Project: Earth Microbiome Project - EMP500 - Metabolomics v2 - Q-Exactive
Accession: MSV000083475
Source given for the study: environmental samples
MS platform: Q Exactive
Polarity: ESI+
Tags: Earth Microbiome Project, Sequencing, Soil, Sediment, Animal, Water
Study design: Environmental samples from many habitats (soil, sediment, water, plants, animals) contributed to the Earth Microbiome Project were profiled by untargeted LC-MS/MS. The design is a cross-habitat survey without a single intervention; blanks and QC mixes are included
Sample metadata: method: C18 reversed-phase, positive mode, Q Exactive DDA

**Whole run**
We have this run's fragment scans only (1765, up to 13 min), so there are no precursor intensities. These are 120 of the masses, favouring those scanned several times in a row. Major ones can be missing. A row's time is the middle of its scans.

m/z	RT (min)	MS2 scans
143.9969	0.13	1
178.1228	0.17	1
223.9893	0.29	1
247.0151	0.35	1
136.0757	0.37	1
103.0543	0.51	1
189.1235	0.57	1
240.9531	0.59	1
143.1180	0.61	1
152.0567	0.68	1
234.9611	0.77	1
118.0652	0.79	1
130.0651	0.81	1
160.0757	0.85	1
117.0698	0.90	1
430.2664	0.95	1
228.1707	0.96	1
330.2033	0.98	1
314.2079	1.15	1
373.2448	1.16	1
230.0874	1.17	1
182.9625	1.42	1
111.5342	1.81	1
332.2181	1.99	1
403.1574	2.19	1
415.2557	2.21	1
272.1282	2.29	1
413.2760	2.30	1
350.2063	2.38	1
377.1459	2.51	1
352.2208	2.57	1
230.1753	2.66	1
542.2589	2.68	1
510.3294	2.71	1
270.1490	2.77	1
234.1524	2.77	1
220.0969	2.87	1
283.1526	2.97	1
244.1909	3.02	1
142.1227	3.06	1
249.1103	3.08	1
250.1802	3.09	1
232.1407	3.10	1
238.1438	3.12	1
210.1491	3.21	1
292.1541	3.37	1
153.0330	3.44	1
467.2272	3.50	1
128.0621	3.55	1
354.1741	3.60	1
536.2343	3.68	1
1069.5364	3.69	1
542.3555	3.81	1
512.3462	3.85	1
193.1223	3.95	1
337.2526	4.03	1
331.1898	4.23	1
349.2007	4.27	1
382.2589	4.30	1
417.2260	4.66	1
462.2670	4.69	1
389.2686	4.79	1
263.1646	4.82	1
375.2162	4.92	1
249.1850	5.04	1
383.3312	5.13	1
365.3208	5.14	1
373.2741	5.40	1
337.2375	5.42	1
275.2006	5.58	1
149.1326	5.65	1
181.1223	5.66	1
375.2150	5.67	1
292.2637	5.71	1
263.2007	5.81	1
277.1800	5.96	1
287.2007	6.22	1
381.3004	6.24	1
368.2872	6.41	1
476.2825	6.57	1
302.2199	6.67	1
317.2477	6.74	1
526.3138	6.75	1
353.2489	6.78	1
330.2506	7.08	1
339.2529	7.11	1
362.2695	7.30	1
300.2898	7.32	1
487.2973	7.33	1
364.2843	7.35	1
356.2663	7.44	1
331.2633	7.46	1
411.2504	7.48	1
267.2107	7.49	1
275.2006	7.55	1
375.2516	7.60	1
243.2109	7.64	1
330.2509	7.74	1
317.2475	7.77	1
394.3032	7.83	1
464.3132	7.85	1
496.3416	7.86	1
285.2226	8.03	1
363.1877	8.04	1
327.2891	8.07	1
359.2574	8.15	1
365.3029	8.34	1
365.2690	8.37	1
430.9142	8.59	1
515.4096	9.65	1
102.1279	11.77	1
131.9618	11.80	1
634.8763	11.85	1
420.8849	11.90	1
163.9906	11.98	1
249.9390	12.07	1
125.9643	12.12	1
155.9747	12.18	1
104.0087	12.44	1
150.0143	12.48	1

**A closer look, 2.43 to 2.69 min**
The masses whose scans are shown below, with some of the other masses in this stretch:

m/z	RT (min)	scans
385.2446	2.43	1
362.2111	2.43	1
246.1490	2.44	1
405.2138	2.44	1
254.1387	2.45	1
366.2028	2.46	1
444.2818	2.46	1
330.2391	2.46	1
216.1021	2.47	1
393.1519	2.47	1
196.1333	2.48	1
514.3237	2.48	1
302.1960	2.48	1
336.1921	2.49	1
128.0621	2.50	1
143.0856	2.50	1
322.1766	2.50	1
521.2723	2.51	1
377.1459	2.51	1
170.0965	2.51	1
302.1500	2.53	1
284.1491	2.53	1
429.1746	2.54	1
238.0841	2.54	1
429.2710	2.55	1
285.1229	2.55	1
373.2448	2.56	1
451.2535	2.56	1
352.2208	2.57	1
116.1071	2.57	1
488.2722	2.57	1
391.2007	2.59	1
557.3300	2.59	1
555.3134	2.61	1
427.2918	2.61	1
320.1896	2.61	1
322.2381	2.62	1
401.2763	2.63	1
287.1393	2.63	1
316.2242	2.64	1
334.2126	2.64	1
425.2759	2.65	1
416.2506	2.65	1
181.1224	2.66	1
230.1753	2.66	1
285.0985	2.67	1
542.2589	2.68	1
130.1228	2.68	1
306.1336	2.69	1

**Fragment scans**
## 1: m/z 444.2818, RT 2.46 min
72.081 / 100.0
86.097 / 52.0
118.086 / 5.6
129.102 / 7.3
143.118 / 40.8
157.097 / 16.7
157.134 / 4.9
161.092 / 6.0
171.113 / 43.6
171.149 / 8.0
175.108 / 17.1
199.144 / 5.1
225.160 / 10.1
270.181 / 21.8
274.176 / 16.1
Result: Ion C20H38N5O6+, likely [M+H]+ of C20H37N5O6; structure open. Confidence 0.99. Likely class: Polypeptides.
Peaks:
72.081 = C4H10N+
86.097 = C5H12N+
118.086 = C5H12NO2+
129.102 = C6H13N2O+
143.118 = C7H15N2O+
157.097 = C7H13N2O2+
157.134 = C8H17N2O+
161.092 = C6H13N2O3+
171.113 = C8H15N2O2+
171.149 = C9H19N2O+
175.108 = C7H15N2O3+
199.144 = C10H19N2O2+
225.160 = C12H21N2O2+
270.181 = C13H24N3O3+
274.176 = C12H24N3O4+

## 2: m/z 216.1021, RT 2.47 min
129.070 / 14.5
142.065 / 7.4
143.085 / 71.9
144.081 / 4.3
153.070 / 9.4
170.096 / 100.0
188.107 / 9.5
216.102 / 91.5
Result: Ion C13H14NO2+, likely [M+H]+ of C13H13NO2; structure open. Confidence 0.86.
Peaks:
129.070 = C10H9+ (loss of C3H5NO2)
142.065 = C10H8N+ (loss of C3H6O2)
143.085 = C11H11+ (loss of C2H3NO2)
144.081 = C10H10N+ (loss of C3H4O2)
153.070 = C12H9+ (loss of CH5NO2)
170.096 = C12H12N+ (loss of CH2O2)
188.107 = C12H14NO+ (loss of CO)
216.102 = C13H14NO2+ precursor

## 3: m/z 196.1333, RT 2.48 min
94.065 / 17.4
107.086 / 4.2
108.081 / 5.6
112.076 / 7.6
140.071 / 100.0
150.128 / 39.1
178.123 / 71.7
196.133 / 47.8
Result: The ion is C11H18NO2+. Confidence 1.00.
Peaks:
94.065 = C6H8N+
107.086 = C8H11+ (loss of C3H7NO2)
108.081 = C7H10N+ (loss of C4H8O2)
112.076 = C6H10NO+ (loss of C5H8O)
140.071 = C7H10NO2+ (loss of C4H8)
150.128 = C10H16N+ (loss of CH2O2)
178.123 = C11H16NO+ (loss of H2O)
196.133 = C11H18NO2+ precursor

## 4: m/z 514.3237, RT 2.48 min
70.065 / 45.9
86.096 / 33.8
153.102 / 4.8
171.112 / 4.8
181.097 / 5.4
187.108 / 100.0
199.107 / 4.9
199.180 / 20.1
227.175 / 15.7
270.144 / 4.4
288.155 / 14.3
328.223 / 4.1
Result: Ion C24H44N5O7+, likely [M+H]+ of C24H43N5O7; structure open. Confidence 0.98. Likely class: Polypeptides.
Peaks:
70.065 = C4H8N+
86.096 = C5H12N+
153.102 = C8H13N2O+
171.112 = C8H15N2O2+
181.097 = C9H13N2O2+
187.108 = C8H15N2O3+
199.107 = C9H15N2O3+
199.180 = C11H23N2O+
227.175 = C12H23N2O2+
270.144 = C12H20N3O4+
288.155 = C12H22N3O5+
328.223 = C16H30N3O4+

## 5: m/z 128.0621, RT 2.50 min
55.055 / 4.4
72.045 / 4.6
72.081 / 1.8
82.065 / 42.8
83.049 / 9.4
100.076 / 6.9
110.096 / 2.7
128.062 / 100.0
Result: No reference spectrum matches. No confident formula.

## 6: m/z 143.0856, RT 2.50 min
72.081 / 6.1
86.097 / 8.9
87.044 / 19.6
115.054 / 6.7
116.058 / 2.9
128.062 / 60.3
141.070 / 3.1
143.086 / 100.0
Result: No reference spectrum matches. No confident formula. Losses from the precursor: C2H4 to 115.054. Small ions: 141.070 C11H9+, 115.054 C9H7+.

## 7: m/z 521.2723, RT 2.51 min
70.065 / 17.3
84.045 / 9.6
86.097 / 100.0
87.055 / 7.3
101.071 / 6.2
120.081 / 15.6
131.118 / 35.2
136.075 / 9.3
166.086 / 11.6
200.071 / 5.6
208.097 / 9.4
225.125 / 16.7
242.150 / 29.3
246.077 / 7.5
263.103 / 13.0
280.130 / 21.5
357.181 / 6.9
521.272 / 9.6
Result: Ion C24H37N6O7+, likely [M+H]+ of C24H36N6O7; structure open. Confidence 0.76. Likely class: Polypeptides.
Candidates for C24H36N6O7 [M+H]+, with the chance of each:
0.05 CC(C)CC(NC(=O)C(N)CCC(N)=O)C(=O)NC(CC(N)=O)C(=O)NC(Cc1ccccc1)C(=O)O (in silico)
0.05 CC(C)CC(N)C(=O)NC(CCC(N)=O)C(=O)NC(CC(N)=O)C(=O)NC(Cc1ccccc1)C(=O)O (in silico)
0.90 other
Peaks:
70.065 = C4H8N+
84.045 = C4H6NO+
86.097 = C5H12N+
87.055 = C3H7N2O+
101.071 = C4H9N2O+
120.081 = C8H10N+
131.118 = C6H15N2O+
136.075 = C8H10NO+
166.086 = C9H12NO2+
200.071 = C12H10NO2+
208.097 = C11H14NO3+
242.150 = C11H20N3O3+
246.077 = C14H8N5+
263.103 = C13H15N2O4+
280.130 = C13H18N3O4+
357.181 = C20H25N2O4+
521.272 = C24H37N6O7+ precursor

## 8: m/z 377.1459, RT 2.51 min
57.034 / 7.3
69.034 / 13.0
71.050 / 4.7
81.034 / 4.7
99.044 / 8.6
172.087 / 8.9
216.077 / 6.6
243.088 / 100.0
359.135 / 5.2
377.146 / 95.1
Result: Putatively Riboflavin (C17H20N4O6, [M+H]+): Cc1cc2nc3c(=O)[nH]c(=O)nc-3n(CC(O)C(O)C(O)CO)c2cc1C.
Peaks:
57.034 = C3H5O+
69.034 = C4H5O+
71.050 = C4H7O+
81.034 = C5H5O+
99.044 = C5H7O2+
172.087 = C10H10N3+
216.077 = C11H10N3O2+
243.088 = C12H11N4O2+ (*n1c2nc(=O)[nH]c(=O)c-2nc2cc(C)c(C)cc21)
359.135 = C17H19N4O5+ (loss of H2O)
377.146 = C17H21N4O6+ precursor

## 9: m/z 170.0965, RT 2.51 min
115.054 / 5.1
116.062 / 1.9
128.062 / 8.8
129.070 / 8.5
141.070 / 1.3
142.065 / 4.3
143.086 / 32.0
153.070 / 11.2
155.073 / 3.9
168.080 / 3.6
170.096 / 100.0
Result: The ion is C12H12N+. Confidence 1.00.
Peaks:
115.054 = C9H7+ (loss of C3H5N)
128.062 = C10H8+•
129.070 = C10H9+ (loss of C2H3N)
141.070 = C11H9+ (loss of CH3N)
142.065 = C10H8N+ (loss of C2H4)
143.086 = C11H11+ (loss of HCN)
153.070 = C12H9+ (loss of NH3)
155.073 = C11H9N+•
170.096 = C12H12N+ precursor

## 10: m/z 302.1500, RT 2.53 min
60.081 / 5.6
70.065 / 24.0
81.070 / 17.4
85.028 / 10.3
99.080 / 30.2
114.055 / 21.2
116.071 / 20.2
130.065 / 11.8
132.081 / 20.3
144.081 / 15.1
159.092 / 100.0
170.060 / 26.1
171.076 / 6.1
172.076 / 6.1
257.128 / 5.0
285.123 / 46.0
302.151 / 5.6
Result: [M+H]+ of C16H19N3O3. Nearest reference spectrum trp-pro, NC(Cc1c[nH]c2ccccc12)C(=O)N1CCCC1C(=O)O; the fit is partial, so an isomer is as likely. Belongs to Organic acids and derivatives / Carboxylic acids and derivatives.
Peaks:
132.081 = C9H10N+
144.081 = C10H10N+
159.092 = C10H11N2+
170.060 = C11H8NO+
257.128 = C15H17N2O2+ (loss of CH3NO)
285.123 = C16H17N2O3+ (loss of NH3)
302.151 = C16H20N3O3+ precursor

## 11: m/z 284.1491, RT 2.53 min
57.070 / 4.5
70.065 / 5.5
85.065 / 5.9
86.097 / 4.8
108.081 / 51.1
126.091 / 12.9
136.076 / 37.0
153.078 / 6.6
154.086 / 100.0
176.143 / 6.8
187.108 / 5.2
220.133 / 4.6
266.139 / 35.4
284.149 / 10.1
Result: The ion is C14H22NO5+. Confidence 0.99.
Peaks:
57.070 = C4H9+
70.065 = C4H8N+
85.065 = C5H9O+
86.097 = C5H12N+
108.081 = C7H10N+
126.091 = C7H12NO+
136.076 = C8H10NO+
154.086 = C8H12NO2+
176.143 = C12H18N+
220.133 = C13H18NO2+ (loss of CH2O2 + H2O)
266.139 = C14H20NO4+ (loss of H2O)
284.149 = C14H22NO5+ precursor

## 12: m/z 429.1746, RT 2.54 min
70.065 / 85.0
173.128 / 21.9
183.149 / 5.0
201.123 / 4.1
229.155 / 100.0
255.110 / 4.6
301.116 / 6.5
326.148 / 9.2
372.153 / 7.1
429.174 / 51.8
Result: Ion C19H26N4NaO6+, likely [M+Na]+ of C19H26N4O6; structure open. A better scan would help confirm this. Confidence 0.91.
Candidates for C19H26N4O6 [M+Na]+, with the chance of each:
0.14 CC(=O)NC(C)C(=O)NC(Cc1ccccc1)C(=O)NC(C)C(=O)NCC(=O)O (in silico)
0.86 other
Peaks:
70.065 = C4H8N+
173.128 = C8H17N2O2+
183.149 = C10H19N2O+
201.123 = C9H17N2O3+
229.155 = C11H21N2O3+
255.110 = C13H16N2NaO2+
301.116 = C14H18N2NaO4+
326.148 = C16H21N3NaO3+
372.153 = C17H23N3NaO5+ (loss of C2H3NO)
429.174 = C19H26N4NaO6+ precursor

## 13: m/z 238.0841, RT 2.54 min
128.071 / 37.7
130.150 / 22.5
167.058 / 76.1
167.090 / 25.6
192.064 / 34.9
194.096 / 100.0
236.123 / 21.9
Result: Appears at about the same time as scan 2, and together they fit one molecule, C13H13NO2, as [M+H]+ there and [M+Na]+ here. The ion is then C13H13NNaO2+.

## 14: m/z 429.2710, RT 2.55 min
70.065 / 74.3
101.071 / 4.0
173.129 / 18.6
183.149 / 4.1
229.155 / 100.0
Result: Ion C20H37N4O6+, likely [M+H]+ of C20H36N4O6; structure open. Confidence 0.98.
Candidates for C20H36N4O6 [M+H]+, with the chance of each:
0.09 CCC(C)C(NC(=O)C1CCCN1C(=O)C(NC(=O)C(N)C(C)O)C(C)C)C(=O)O (in silico)
0.03 CC(C)CC(NC(=O)C1CCCN1C(=O)C(NC(=O)C(N)C(C)O)C(C)C)C(=O)O (in silico)
0.88 other
Peaks:
70.065 = C4H8N+
101.071 = C4H9N2O+
173.129 = C8H17N2O2+
183.149 = C10H19N2O+
229.155 = C11H21N2O3+

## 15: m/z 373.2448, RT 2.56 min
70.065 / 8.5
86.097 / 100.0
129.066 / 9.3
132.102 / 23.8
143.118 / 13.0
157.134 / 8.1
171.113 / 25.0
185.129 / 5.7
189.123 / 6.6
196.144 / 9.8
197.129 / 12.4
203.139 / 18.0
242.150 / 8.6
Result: Ion C17H33N4O5+, likely [M+H]+ of C17H32N4O5; structure open. Confidence 0.93.
Peaks:
70.065 = C4H8N+
86.097 = C5H12N+
129.066 = C5H9N2O2+
132.102 = C6H14NO2+
143.118 = C7H15N2O+
157.134 = C8H17N2O+
171.113 = C8H15N2O2+
185.129 = C9H17N2O2+
189.123 = C8H17N2O3+
196.144 = C10H18N3O+
197.129 = C10H17N2O2+
203.139 = C9H19N2O3+
242.150 = C11H20N3O3+

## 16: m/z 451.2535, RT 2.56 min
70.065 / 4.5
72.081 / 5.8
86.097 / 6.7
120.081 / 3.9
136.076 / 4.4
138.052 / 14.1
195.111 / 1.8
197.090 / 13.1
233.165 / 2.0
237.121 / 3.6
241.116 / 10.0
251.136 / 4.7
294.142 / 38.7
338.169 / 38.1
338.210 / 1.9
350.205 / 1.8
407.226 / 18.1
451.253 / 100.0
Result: Appears at about the same time as scan 14, and the two masses fit one molecule, C20H36N4O6, as [M+H]+ there and [M+Na]+ here. The ion is then C20H36N4NaO6+.
Candidates for C20H36N4O6 [M+Na]+, with the chance of each:
0.06 CCC(C)C(NC(=O)C1CCCN1C(=O)C(NC(=O)C(N)C(C)O)C(C)C)C(=O)O (in silico)
0.06 CC(C)CC(NC(=O)C1CCCN1C(=O)C(NC(=O)C(N)C(C)O)C(C)C)C(=O)O (in silico)
0.88 other
Peaks:
70.065 = C4H8N+
72.081 = C4H10N+
86.097 = C5H12N+
120.081 = C8H10N+
136.076 = C8H10NO+
138.052 = C5H9NNaO2+
195.111 = C8H16N2NaO2+
197.090 = C7H14N2NaO3+
233.165 = C14H21N2O+
237.121 = C10H18N2NaO3+
241.116 = C9H18N2NaO4+
251.136 = C11H20N2NaO3+
294.142 = C12H21N3NaO4+
338.169 = C14H25N3NaO5+
350.205 = C16H29N3NaO4+
407.226 = C18H32N4NaO5+ (loss of C2H4O)
451.253 = C20H36N4NaO6+ precursor

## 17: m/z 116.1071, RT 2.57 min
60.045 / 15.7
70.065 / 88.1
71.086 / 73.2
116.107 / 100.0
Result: The ion is C6H14NO+. Confidence 1.00. Likely class: Carboxylic acids and derivatives.
Peaks:
60.045 = C2H6NO+ (loss of C4H8)
70.065 = C4H8N+ (loss of C2H6O)
71.086 = C5H11+ (loss of CH3NO)
116.107 = C6H14NO+ precursor

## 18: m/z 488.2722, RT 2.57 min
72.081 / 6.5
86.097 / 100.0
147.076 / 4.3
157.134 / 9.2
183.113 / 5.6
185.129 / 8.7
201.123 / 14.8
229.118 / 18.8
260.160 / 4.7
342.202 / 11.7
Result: Ion C21H38N5O8+, likely [M+H]+ of C21H37N5O8; structure open. Confidence 0.98. Likely class: Polypeptides.
Peaks:
72.081 = C4H10N+
86.097 = C5H12N+
147.076 = C5H11N2O3+
157.134 = C8H17N2O+
183.113 = C9H15N2O2+
185.129 = C9H17N2O2+
201.123 = C9H17N2O3+
229.118 = C10H17N2O4+
260.160 = C11H22N3O4+
342.202 = C16H28N3O5+

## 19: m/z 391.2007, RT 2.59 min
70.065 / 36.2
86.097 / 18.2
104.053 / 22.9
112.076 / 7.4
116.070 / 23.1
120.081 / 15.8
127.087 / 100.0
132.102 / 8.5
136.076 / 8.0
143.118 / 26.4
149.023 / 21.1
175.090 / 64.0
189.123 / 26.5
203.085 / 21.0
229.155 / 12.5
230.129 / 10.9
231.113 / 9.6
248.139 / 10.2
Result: Ion C16H31N4O5S+, likely [M+H]+ of C16H30N4O5S; structure open. Confidence 0.95. Likely class: Polypeptides.
Peaks:
70.065 = C4H8N+
86.097 = C5H12N+
104.053 = C4H10NS+
112.076 = C6H10NO+
116.070 = C5H10NO2+
120.081 = C8H10N+
127.087 = C6H11N2O+
132.102 = C6H14NO2+
136.076 = C8H10NO+
143.118 = C7H15N2O+
149.023 = C8H5O3+
175.090 = C7H15N2OS+
189.123 = C8H17N2O3+
229.155 = C11H21N2O3+
230.129 = C13H16N3O+
231.113 = C13H15N2O2+
248.139 = C13H18N3O2+

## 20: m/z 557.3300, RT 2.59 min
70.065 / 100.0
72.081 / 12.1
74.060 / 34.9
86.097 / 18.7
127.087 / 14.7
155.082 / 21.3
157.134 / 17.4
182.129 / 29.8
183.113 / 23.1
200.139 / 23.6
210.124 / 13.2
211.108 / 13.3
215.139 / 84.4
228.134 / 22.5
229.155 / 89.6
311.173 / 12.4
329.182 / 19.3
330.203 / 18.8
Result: Ion C25H45N6O8+, likely [M+H]+ of C25H44N6O8; structure open. Confidence 0.96.
Peaks:
70.065 = C4H8N+
72.081 = C4H10N+
74.060 = C3H8NO+
86.097 = C5H12N+
127.087 = C6H11N2O+
155.082 = C7H11N2O2+
157.134 = C8H17N2O+
182.129 = C9H16N3O+
183.113 = C9H15N2O2+
200.139 = C9H18N3O2+
210.124 = C10H16N3O2+
211.108 = C10H15N2O3+
215.139 = C10H19N2O3+
228.134 = C10H18N3O3+
229.155 = C11H21N2O3+
311.173 = C16H25NO5+•
329.182 = C14H25N4O5+
330.203 = C15H28N3O5+

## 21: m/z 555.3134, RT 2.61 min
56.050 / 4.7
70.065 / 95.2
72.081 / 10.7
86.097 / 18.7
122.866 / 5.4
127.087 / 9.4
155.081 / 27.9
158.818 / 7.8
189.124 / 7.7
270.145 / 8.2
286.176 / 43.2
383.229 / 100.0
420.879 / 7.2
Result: Best ion formula, uncertain: C25H43N6O8+. Confidence 0.79.
Peaks:
56.050 = C3H6N+
70.065 = C4H8N+
72.081 = C4H10N+
86.097 = C5H12N+
127.087 = C6H11N2O+
155.081 = C7H11N2O2+
189.124 = C8H17N2O3+
270.145 = C12H20N3O4+
286.176 = C13H24N3O4+
383.229 = C18H31N4O5+

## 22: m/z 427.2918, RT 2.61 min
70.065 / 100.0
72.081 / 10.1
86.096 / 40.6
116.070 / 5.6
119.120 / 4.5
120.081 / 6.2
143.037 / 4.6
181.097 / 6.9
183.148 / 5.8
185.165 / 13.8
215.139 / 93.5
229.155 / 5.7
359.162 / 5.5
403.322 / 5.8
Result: Ion C21H39N4O5+, likely [M+H]+ of C21H38N4O5; structure open. Confidence 0.98. Likely class: Polypeptides.
Candidates for C21H38N4O5 [M+H]+, with the chance of each:
0.15 CC(C)CC(NC(=O)C(N)C(C)C)C(=O)N1CCCC1C(=O)NC(C(=O)O)C(C)C
0.07 CCC(C)C(NC(=O)C(N)C(C)C)C(=O)N1CCCC1C(=O)NC(C(=O)O)C(C)C (in silico)
0.78 other
Peaks:
70.065 = C4H8N+
72.081 = C4H10N+
86.096 = C5H12N+
116.070 = C5H10NO2+
120.081 = C8H10N+
181.097 = C9H13N2O2+
183.148 = C10H19N2O+
185.165 = C10H21N2O+
215.139 = C10H19N2O3+
229.155 = C11H21N2O3+

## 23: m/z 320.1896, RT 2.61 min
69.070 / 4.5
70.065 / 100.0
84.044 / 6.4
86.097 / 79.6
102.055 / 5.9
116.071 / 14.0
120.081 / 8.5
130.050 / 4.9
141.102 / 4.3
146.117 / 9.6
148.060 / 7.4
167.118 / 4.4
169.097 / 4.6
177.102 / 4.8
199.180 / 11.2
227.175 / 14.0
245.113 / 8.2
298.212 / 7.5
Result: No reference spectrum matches. Ranked ion formulas (unconfirmed): C15H30NO4S+, score 0.18. Small ions: 148.060 C5H10NO4+, 146.117 C7H16NO2+, 120.081 C8H10N+, 116.071 C5H10NO2+, 102.055 C4H8NO2+, 86.097 C5H12N+, 84.044 C4H6NO+, 70.065 C4H8N+. Possible markers: 86.097 (leucine or isoleucine immonium), 70.065 (proline immonium).

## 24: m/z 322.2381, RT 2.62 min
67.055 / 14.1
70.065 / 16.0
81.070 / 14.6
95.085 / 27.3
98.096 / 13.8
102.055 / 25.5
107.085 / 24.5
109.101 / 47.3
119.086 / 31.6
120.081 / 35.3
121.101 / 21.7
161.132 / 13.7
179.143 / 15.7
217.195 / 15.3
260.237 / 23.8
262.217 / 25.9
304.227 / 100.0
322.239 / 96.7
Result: The ion is C19H32NO3+. Confidence 0.98.
Peaks:
67.055 = C5H7+
70.065 = C4H8N+
81.070 = C6H9+
95.085 = C7H11+
98.096 = C6H12N+
102.055 = C4H8NO2+
107.085 = C8H11+
109.101 = C8H13+
119.086 = C9H11+
120.081 = C8H10N+
121.101 = C9H13+
161.132 = C12H17+
179.143 = C12H19O+
217.195 = C16H25+
260.237 = C18H30N+ (loss of CH2O3)
262.217 = C17H28NO+ (loss of C2H4O2)
304.227 = C19H30NO2+ (loss of H2O)
322.239 = C19H32NO3+ precursor

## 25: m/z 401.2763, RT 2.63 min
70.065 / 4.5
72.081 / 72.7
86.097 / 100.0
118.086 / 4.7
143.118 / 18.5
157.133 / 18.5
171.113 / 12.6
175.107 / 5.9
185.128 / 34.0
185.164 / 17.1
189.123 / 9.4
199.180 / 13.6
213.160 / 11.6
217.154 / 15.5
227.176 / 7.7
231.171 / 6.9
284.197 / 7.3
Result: Ion C19H37N4O5+, likely [M+H]+ of C19H36N4O5; structure open. Confidence 0.97. Likely class: Polypeptides.
Peaks:
70.065 = C4H8N+
72.081 = C4H10N+
86.097 = C5H12N+
118.086 = C5H12NO2+
143.118 = C7H15N2O+
157.133 = C8H17N2O+
171.113 = C8H15N2O2+
175.107 = C7H15N2O3+
185.128 = C9H17N2O2+
185.164 = C10H21N2O+
189.123 = C8H17N2O3+
199.180 = C11H23N2O+
213.160 = C11H21N2O2+
217.154 = C10H21N2O3+
227.176 = C12H23N2O2+
231.171 = C11H23N2O3+
284.197 = C14H26N3O3+

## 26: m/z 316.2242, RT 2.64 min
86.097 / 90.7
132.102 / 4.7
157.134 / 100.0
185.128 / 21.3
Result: Ion C15H30N3O4+, likely [M+H]+ of C15H29N3O4; structure open. Confidence 0.99.
Candidates for C15H29N3O4 [M+H]+, with the chance of each:
0.08 Ala-Ile-Ile, CCC(C)C(NC(=O)C(NC(=O)C(C)N)C(C)CC)C(=O)O
0.06 Ala-Ile-Leu, CCC(C)C(NC(=O)C(C)N)C(=O)NC(CC(C)C)C(=O)O
0.05 Ala-Leu-Ile, CCC(C)C(NC(=O)C(CC(C)C)NC(=O)C(C)N)C(=O)O
0.03 Ala-Leu-Leu, CC(C)CC(NC(=O)C(CC(C)C)NC(=O)C(C)N)C(=O)O
0.78 other
Peaks:
86.097 = C5H12N+
132.102 = C6H14NO2+
157.134 = C8H17N2O+
185.128 = C9H17N2O2+

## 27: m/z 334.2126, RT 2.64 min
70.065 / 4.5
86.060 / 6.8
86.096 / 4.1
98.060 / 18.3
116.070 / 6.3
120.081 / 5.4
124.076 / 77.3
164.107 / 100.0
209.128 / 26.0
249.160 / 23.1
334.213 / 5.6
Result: Ion C18H28N3O3+, likely [M+H]+ of C18H27N3O3; structure open. Confidence 0.91.
Candidates for C18H27N3O3 [M+H]+, with the chance of each:
0.07 O=C1CCCN1C=CCC(CCN1CCCC1=O)N1CCCC1=O (in silico)
0.03 O=C1CCCN1C1CC(N2CCCC2=O)CC(N2CCCC2=O)C1 (in silico)
0.90 other
Peaks:
70.065 = C4H8N+
86.060 = C4H8NO+
86.096 = C5H12N+
98.060 = C5H8NO+
116.070 = C5H10NO2+
120.081 = C8H10N+
124.076 = C7H10NO+
164.107 = C10H14NO+
209.128 = C11H17N2O2+
249.160 = C14H21N2O2+ (loss of C4H7NO)
334.213 = C18H28N3O3+ precursor

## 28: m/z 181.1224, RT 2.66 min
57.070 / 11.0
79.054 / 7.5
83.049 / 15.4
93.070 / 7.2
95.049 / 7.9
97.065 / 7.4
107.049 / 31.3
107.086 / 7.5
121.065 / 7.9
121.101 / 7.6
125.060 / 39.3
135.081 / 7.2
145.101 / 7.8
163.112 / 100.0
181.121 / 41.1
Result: Ion C11H17O2+, likely [M+H]+ of C11H16O2; structure open. Confidence 0.92.
Candidates for C11H16O2 [M+H]+, with the chance of each:
0.09 3-methyl-1-(7-oxabicyclo[2.2.1]heptan-2-yl)but-2-en-1-one, CC(C)=CC(=O)C1CC2CCC1O2
0.06 2,2-dimethyl-5,6,7,8-tetrahydro-3H-chromen-4-one, CC1(C)CC(=O)C2=C(CCCC2)O1
0.03 CC(C)=CC(=O)CC1CCCC1=O (in silico)
0.82 other
Peaks:
57.070 = C4H9+
79.054 = C6H7+
83.049 = C5H7O+ (loss of C6H10O)
93.070 = C7H9+ (loss of C4H8O2)
95.049 = C6H7O+ (loss of C5H10O)
97.065 = C6H9O+ (loss of C5H8O)
107.049 = C7H7O+ (loss of C4H10O)
107.086 = C8H11+ (loss of C3H6O2)
121.065 = C8H9O+ (loss of C3H8O)
121.101 = C9H13+ (loss of C2H4O2)
125.060 = C7H9O2+ (loss of C4H8)
135.081 = C9H11O+ (loss of C2H6O)
145.101 = C11H13+ (loss of 2 H2O)
163.112 = C11H15O+ (loss of H2O)
181.121 = C11H17O2+ precursor

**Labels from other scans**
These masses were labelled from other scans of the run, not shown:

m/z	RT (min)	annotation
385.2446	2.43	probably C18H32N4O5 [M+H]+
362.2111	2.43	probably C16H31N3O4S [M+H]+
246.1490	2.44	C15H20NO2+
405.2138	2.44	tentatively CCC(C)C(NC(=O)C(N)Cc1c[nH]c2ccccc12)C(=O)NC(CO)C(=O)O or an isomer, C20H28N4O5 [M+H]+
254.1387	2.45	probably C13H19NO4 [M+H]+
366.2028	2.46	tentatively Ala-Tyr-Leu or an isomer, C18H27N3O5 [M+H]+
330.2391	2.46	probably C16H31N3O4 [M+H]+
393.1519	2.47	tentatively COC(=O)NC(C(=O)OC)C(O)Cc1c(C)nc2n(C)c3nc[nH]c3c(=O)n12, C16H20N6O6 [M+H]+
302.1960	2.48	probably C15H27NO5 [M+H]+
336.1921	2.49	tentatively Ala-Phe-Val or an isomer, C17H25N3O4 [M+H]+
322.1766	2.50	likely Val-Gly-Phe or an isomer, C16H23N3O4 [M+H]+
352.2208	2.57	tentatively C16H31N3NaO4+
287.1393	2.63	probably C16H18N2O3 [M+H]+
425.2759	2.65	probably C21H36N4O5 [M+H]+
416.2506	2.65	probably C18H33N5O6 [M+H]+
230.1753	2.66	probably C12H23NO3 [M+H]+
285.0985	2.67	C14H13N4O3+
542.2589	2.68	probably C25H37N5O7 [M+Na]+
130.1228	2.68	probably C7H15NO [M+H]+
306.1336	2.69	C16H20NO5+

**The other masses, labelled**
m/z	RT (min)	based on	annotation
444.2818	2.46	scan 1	probably C20H37N5O6 [M+H]+
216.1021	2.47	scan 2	probably C13H13NO2 [M+H]+
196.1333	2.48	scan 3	C11H18NO2+
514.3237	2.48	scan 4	probably C24H43N5O7 [M+H]+
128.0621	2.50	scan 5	unassigned
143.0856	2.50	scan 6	unassigned
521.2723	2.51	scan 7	probably C24H36N6O7 [M+H]+
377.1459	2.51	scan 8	putatively Riboflavin, C17H20N4O6 [M+H]+
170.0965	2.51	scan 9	C12H12N+
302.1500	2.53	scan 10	tentatively trp-pro or an isomer, C16H19N3O3 [M+H]+
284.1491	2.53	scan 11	C14H22NO5+
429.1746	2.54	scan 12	probably C19H26N4O6 [M+Na]+
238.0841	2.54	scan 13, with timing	probably [M+Na]+ of the molecule that gives 216.1021 (C13H13NO2)
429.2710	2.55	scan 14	probably C20H36N4O6 [M+H]+
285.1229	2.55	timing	probably [M+H-NH3]+ of the molecule that gives 302.1500 (tentatively trp-pro or an isomer)
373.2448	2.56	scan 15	probably C17H32N4O5 [M+H]+
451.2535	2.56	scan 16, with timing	probably [M+Na]+ of the molecule that gives 429.2710 (C20H36N4O6)
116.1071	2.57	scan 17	C6H14NO+
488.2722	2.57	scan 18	probably C21H37N5O8 [M+H]+
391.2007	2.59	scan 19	probably C16H30N4O5S [M+H]+
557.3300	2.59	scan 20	probably C25H44N6O8 [M+H]+
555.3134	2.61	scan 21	tentatively C25H43N6O8+
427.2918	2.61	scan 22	probably C21H38N4O5 [M+H]+
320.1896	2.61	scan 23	unassigned
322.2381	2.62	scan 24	C19H32NO3+
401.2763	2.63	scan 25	probably C19H36N4O5 [M+H]+
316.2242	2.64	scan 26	probably C15H29N3O4 [M+H]+
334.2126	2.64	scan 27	probably C18H27N3O3 [M+H]+
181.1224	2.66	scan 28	probably C11H16O2 [M+H]+

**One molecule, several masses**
- At 2.47 min, 2 masses probably come from one molecule, C13H13NO2: 216.1021 [M+H]+ and 238.0841 [M+Na]+.
- At 2.53 min, 2 masses probably come from one molecule, tentatively trp-pro or an isomer (C16H19N3O3): 302.1500 [M+H]+ and 285.1229 [M+H-NH3]+.
- At 2.55 min, 2 masses probably come from one molecule, C20H36N4O6: 429.2710 [M+H]+ and 451.2535 [M+Na]+.